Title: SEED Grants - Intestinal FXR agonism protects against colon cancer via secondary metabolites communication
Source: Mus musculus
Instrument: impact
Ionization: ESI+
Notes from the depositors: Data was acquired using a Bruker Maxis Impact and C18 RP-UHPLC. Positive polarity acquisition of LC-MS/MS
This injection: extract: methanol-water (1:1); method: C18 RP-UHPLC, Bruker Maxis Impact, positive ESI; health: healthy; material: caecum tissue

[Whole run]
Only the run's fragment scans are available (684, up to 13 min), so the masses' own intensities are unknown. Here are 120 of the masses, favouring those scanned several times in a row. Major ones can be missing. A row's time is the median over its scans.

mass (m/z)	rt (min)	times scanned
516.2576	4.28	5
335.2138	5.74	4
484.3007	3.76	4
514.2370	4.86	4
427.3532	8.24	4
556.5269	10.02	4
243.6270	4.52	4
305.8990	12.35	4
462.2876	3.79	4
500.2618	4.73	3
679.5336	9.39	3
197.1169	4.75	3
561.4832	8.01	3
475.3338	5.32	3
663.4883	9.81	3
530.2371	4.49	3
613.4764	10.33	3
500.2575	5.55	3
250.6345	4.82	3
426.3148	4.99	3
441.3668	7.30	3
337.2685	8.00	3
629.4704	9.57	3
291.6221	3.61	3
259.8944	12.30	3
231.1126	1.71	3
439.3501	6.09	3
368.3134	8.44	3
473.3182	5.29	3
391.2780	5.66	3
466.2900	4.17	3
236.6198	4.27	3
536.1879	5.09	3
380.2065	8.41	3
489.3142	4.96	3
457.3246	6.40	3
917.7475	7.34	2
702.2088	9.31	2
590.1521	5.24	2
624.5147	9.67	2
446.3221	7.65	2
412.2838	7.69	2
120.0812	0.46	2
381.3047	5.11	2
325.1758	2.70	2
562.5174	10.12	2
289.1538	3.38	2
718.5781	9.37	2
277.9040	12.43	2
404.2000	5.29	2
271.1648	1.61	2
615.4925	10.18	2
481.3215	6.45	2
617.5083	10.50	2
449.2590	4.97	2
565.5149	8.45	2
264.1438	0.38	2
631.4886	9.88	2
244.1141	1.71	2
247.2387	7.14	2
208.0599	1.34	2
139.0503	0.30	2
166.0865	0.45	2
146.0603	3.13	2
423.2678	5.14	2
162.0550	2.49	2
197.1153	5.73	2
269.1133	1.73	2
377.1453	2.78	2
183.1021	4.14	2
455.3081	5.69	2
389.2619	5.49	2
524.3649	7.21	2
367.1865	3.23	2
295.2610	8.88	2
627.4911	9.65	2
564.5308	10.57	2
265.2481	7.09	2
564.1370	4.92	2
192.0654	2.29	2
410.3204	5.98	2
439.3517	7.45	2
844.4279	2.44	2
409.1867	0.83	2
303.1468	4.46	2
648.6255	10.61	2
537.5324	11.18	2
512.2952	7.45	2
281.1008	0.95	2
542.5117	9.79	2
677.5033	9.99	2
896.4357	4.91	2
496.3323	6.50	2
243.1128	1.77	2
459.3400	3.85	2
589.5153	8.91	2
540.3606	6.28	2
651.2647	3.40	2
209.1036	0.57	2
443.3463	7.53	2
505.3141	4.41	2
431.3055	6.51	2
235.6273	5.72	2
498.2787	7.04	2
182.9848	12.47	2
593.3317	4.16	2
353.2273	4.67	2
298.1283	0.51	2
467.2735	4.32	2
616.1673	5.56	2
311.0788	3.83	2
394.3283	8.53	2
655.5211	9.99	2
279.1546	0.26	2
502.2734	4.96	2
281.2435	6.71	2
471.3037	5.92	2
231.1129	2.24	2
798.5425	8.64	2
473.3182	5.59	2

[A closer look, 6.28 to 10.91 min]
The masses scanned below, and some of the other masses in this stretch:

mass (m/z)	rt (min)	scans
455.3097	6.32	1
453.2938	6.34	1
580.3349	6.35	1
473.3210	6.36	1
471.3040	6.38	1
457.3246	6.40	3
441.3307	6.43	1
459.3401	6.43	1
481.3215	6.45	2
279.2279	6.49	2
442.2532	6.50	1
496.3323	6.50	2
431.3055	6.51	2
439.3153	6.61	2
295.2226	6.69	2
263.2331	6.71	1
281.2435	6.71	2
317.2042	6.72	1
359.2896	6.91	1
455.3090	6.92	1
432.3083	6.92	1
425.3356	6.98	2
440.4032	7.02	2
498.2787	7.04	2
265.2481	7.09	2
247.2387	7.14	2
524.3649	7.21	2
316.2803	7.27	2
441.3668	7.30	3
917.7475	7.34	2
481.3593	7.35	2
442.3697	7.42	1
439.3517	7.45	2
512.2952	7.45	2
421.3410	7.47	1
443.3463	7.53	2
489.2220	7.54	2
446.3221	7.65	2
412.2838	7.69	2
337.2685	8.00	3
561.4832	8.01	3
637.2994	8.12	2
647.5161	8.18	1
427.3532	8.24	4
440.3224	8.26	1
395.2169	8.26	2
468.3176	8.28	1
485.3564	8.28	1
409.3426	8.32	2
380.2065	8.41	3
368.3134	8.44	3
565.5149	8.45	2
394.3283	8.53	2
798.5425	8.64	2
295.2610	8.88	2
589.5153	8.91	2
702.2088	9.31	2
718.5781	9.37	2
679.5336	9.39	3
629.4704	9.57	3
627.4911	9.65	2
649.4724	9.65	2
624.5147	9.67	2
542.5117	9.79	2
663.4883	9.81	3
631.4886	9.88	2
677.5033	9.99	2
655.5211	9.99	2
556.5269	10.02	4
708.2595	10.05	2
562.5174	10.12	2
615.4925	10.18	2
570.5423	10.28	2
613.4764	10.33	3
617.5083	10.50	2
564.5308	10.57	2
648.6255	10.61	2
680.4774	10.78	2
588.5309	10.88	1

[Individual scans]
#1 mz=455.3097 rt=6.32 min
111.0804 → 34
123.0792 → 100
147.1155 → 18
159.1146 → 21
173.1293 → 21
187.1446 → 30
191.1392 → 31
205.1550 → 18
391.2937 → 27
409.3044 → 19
Losses from the precursor: CH2O2 to 409.3044, CH2O2 + H2O to 391.2937.

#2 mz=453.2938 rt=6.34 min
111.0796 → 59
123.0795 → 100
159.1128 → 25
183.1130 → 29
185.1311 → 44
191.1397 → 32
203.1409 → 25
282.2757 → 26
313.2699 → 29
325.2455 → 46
Not annotated.

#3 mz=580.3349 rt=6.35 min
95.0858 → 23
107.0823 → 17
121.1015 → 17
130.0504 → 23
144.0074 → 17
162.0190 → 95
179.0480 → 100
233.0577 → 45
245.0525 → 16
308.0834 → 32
Small ions: 130.0504 C5H8NO3+, 121.1015 C9H13+, 95.0858 C7H11+.

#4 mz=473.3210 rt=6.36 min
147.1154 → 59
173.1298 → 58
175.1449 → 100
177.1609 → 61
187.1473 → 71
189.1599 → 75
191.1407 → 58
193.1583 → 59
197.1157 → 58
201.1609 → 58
Unassigned.

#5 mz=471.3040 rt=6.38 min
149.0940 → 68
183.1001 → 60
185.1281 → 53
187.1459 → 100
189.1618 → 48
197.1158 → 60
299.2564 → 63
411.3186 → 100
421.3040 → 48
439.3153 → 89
No confident match or formula.

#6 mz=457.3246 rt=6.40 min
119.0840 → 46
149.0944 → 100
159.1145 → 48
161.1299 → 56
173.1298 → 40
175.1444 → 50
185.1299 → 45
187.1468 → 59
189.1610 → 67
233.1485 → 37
No confident match or formula.

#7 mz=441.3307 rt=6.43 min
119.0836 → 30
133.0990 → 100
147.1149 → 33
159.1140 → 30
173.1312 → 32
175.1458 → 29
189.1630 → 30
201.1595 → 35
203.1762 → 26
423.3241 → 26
No confident match or formula.

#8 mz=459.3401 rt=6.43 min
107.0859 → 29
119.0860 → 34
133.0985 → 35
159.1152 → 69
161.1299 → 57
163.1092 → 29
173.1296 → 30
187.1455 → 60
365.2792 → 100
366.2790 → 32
Small ions: 119.0860 C9H11+, 107.0859 C8H11+.

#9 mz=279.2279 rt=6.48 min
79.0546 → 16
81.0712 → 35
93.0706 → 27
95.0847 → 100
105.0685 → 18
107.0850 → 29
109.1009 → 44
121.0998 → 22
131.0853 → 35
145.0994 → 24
Small ions: 79.0546 C6H7+.

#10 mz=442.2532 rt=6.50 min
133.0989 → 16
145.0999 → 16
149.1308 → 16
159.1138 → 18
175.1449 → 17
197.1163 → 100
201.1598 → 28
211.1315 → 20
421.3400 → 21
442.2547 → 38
Unknown.

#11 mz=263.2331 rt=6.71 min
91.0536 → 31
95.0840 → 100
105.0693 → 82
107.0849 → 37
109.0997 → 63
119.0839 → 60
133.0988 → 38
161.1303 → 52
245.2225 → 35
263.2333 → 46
Losses from the precursor: H2O to 245.2225.

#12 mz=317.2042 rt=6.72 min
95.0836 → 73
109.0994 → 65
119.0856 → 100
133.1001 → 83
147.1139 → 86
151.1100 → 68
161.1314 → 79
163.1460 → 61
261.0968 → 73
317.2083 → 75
Small ions: 119.0856 C9H11+.

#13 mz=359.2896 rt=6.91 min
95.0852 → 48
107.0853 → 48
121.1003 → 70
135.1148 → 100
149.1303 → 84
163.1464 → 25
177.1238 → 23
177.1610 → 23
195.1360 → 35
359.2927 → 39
Small ions: 107.0853 C8H11+, 95.0852 C7H11+. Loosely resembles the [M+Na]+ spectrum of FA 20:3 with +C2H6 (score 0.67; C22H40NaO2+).

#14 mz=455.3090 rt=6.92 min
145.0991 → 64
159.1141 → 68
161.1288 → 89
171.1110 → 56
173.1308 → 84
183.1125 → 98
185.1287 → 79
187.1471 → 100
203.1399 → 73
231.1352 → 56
Unassigned.

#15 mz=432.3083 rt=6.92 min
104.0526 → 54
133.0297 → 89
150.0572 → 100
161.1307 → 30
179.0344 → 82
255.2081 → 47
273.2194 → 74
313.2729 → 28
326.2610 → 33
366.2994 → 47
No confident match or formula.

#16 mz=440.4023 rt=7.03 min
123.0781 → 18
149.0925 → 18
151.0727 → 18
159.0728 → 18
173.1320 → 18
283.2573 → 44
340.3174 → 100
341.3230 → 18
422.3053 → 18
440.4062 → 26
No confident match or formula.

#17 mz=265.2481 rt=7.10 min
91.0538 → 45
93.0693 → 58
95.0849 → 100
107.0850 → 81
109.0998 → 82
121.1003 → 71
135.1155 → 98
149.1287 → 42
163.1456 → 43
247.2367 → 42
Losses from the precursor: H2O to 247.2367.

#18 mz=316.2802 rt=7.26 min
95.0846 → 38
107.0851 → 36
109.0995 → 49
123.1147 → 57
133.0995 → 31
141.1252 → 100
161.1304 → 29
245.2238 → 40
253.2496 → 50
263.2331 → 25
Small ions: 107.0851 C8H11+.

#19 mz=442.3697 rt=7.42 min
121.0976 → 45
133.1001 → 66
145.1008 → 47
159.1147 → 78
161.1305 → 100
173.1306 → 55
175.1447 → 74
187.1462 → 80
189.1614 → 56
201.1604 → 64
Small ions: 145.1008 C11H13+.

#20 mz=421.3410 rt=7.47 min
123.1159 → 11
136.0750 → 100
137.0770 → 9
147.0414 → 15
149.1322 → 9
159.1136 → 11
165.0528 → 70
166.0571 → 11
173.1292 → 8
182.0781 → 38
Small ions: 149.1322 C11H17+.

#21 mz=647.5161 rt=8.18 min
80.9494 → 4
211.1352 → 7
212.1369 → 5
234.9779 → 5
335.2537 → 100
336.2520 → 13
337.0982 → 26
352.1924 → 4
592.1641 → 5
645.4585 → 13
Best ion formula, uncertain: C38H72NaO6+. A better scan would help confirm this. Confidence 0.74.
Peak formulas, by exact mass: 335.2537 C19H36NaO3+

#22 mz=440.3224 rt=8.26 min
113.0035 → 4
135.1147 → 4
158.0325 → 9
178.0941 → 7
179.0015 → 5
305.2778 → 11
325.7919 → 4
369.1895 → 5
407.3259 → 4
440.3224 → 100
Not annotated.

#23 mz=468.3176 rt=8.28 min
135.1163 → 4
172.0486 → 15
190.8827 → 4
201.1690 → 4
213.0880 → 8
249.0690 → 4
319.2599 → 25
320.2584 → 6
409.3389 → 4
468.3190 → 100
Small ions: 135.1163 C10H15+.

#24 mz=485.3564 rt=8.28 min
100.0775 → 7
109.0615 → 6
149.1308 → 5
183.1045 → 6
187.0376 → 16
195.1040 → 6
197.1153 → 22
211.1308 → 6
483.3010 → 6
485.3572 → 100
Unknown.

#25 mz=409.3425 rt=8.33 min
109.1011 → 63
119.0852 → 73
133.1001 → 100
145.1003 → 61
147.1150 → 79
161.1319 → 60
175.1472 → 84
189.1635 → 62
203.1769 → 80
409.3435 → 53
Best ion formula, uncertain: C24H45N2O3+. This ion alone may not settle the call. Confidence 0.81.
Peak formulas, by exact mass: 109.1011 C8H13+; 119.0852 C9H11+; 133.1001 C10H13+; 145.1003 C11H13+; 161.1319 C12H17+; 175.1472 C13H19+; 189.1635 C14H21+; 203.1769 C10H23N2O2+; 409.3435 precursor

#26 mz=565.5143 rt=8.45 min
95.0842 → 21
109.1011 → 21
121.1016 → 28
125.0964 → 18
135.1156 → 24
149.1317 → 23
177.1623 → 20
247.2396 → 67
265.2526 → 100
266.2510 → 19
Ion formula C36H69O4+; adduct and structure open. Confidence 1.00. Likely class: Fatty Acyls.
Peak formulas, by exact mass: 109.1011 C8H13+; 121.1016 C9H13+; 125.0964 C8H13O+; 149.1317 C11H17+; 265.2526 C18H33O+

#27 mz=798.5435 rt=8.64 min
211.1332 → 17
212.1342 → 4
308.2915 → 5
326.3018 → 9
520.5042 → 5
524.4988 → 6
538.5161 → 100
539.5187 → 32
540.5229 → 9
Ion C40H81NO12P+, likely [M+H]+ of C40H80NO12P; structure open. Confidence 0.92. Likely class: Sphingolipids.
Peak formulas, by exact mass: 211.1332 C12H19O3+; 538.5161 C34H68NO3+

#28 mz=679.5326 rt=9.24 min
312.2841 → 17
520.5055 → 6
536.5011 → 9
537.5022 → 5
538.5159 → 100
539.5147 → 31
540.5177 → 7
[M+H]+ of PE-Cer 34:0;O3, C36H75N2O7P. Confidence 0.93.
Peak formulas, by exact mass: 520.5055 C34H66NO2+; 536.5011 C34H66NO3+; 538.5159 C34H68NO3+; 539.5147 C33H67N2O3+

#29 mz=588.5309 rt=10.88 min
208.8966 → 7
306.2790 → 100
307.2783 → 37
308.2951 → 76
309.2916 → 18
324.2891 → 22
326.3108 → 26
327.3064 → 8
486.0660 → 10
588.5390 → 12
Ion C38H70NO3+, likely [M+H]+ of C38H69NO3; structure open. Confidence 0.81.
Peak formulas, by exact mass: 306.2790 C20H36NO+; 308.2951 C20H38NO+; 324.2891 C20H38NO2+; 327.3064 C24H39+; 588.5390 precursor
Structure candidates for C38H69NO3 [M+H]+, most likely first: CCCCCC=CCC=CCCCCCCCC(=O)NCCOC(=O)CCCCCCCC=CCCCCCCCC (in silico), p=14%; not listed, p=86%

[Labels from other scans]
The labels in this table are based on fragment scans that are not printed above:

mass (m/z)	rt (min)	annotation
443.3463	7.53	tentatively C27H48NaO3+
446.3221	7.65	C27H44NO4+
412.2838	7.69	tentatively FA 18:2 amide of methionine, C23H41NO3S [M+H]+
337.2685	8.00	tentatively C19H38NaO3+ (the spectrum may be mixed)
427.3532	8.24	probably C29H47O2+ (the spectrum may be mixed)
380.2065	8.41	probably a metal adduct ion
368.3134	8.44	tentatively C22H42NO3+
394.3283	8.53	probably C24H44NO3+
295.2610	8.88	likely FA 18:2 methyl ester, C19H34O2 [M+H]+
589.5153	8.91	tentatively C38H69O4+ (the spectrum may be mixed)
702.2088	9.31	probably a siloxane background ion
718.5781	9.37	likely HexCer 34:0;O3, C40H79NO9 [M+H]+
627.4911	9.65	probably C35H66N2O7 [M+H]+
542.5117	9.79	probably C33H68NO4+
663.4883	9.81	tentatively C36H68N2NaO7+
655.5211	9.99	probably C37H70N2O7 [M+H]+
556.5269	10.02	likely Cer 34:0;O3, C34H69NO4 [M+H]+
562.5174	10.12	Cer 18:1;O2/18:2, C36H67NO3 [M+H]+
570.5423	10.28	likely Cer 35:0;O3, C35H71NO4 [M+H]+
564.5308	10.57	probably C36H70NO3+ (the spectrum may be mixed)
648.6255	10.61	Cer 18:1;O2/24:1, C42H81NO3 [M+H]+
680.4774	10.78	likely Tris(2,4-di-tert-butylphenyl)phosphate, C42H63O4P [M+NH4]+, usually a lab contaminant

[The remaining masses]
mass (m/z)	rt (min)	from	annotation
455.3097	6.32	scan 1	unknown
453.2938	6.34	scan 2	unknown
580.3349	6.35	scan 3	unknown
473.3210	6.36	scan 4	unknown
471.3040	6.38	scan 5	unknown
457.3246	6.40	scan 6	unknown
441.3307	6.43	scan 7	unknown
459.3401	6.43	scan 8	unknown
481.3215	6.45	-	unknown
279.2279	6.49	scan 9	unknown
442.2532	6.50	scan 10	unknown
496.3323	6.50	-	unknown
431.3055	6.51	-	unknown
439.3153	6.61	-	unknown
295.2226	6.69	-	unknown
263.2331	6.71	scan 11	unknown
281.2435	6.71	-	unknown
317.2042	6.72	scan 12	unknown
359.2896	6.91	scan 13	unknown
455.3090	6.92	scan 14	unknown
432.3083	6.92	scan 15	unknown
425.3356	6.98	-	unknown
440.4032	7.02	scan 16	unknown
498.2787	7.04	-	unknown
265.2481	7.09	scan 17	unknown
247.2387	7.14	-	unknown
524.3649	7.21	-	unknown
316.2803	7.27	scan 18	unknown
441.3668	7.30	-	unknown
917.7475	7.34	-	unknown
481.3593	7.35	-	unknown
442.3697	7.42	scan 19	unknown
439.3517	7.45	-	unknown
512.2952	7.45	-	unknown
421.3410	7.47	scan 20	unknown
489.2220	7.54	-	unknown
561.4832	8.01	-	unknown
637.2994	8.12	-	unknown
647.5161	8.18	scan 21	tentatively C38H72NaO6+
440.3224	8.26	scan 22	unknown
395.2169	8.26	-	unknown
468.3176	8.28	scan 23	unknown
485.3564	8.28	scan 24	unknown
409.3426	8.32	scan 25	tentatively C24H45N2O3+
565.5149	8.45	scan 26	C36H69O4+
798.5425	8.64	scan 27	probably C40H80NO12P [M+H]+
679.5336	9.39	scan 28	PE-Cer 34:0;O3, C36H75N2O7P [M+H]+
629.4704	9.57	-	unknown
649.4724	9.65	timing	probably [M+Na]+ of the molecule that gives 627.4911 (C35H66N2O7)
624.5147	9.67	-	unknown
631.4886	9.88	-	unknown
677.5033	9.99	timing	probably [M+Na]+ of the molecule that gives 655.5211 (C37H70N2O7)
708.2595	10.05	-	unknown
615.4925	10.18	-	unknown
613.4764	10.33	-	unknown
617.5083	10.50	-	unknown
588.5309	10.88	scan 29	probably C38H69NO3 [M+H]+

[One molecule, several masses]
- At 9.65 min, 2 masses probably come from one molecule, C35H66N2O7: 627.4911 [M+H]+ and 649.4724 [M+Na]+.
- At 9.99 min, 2 masses probably come from one molecule, C37H70N2O7: 655.5211 [M+H]+ and 677.5033 [M+Na]+.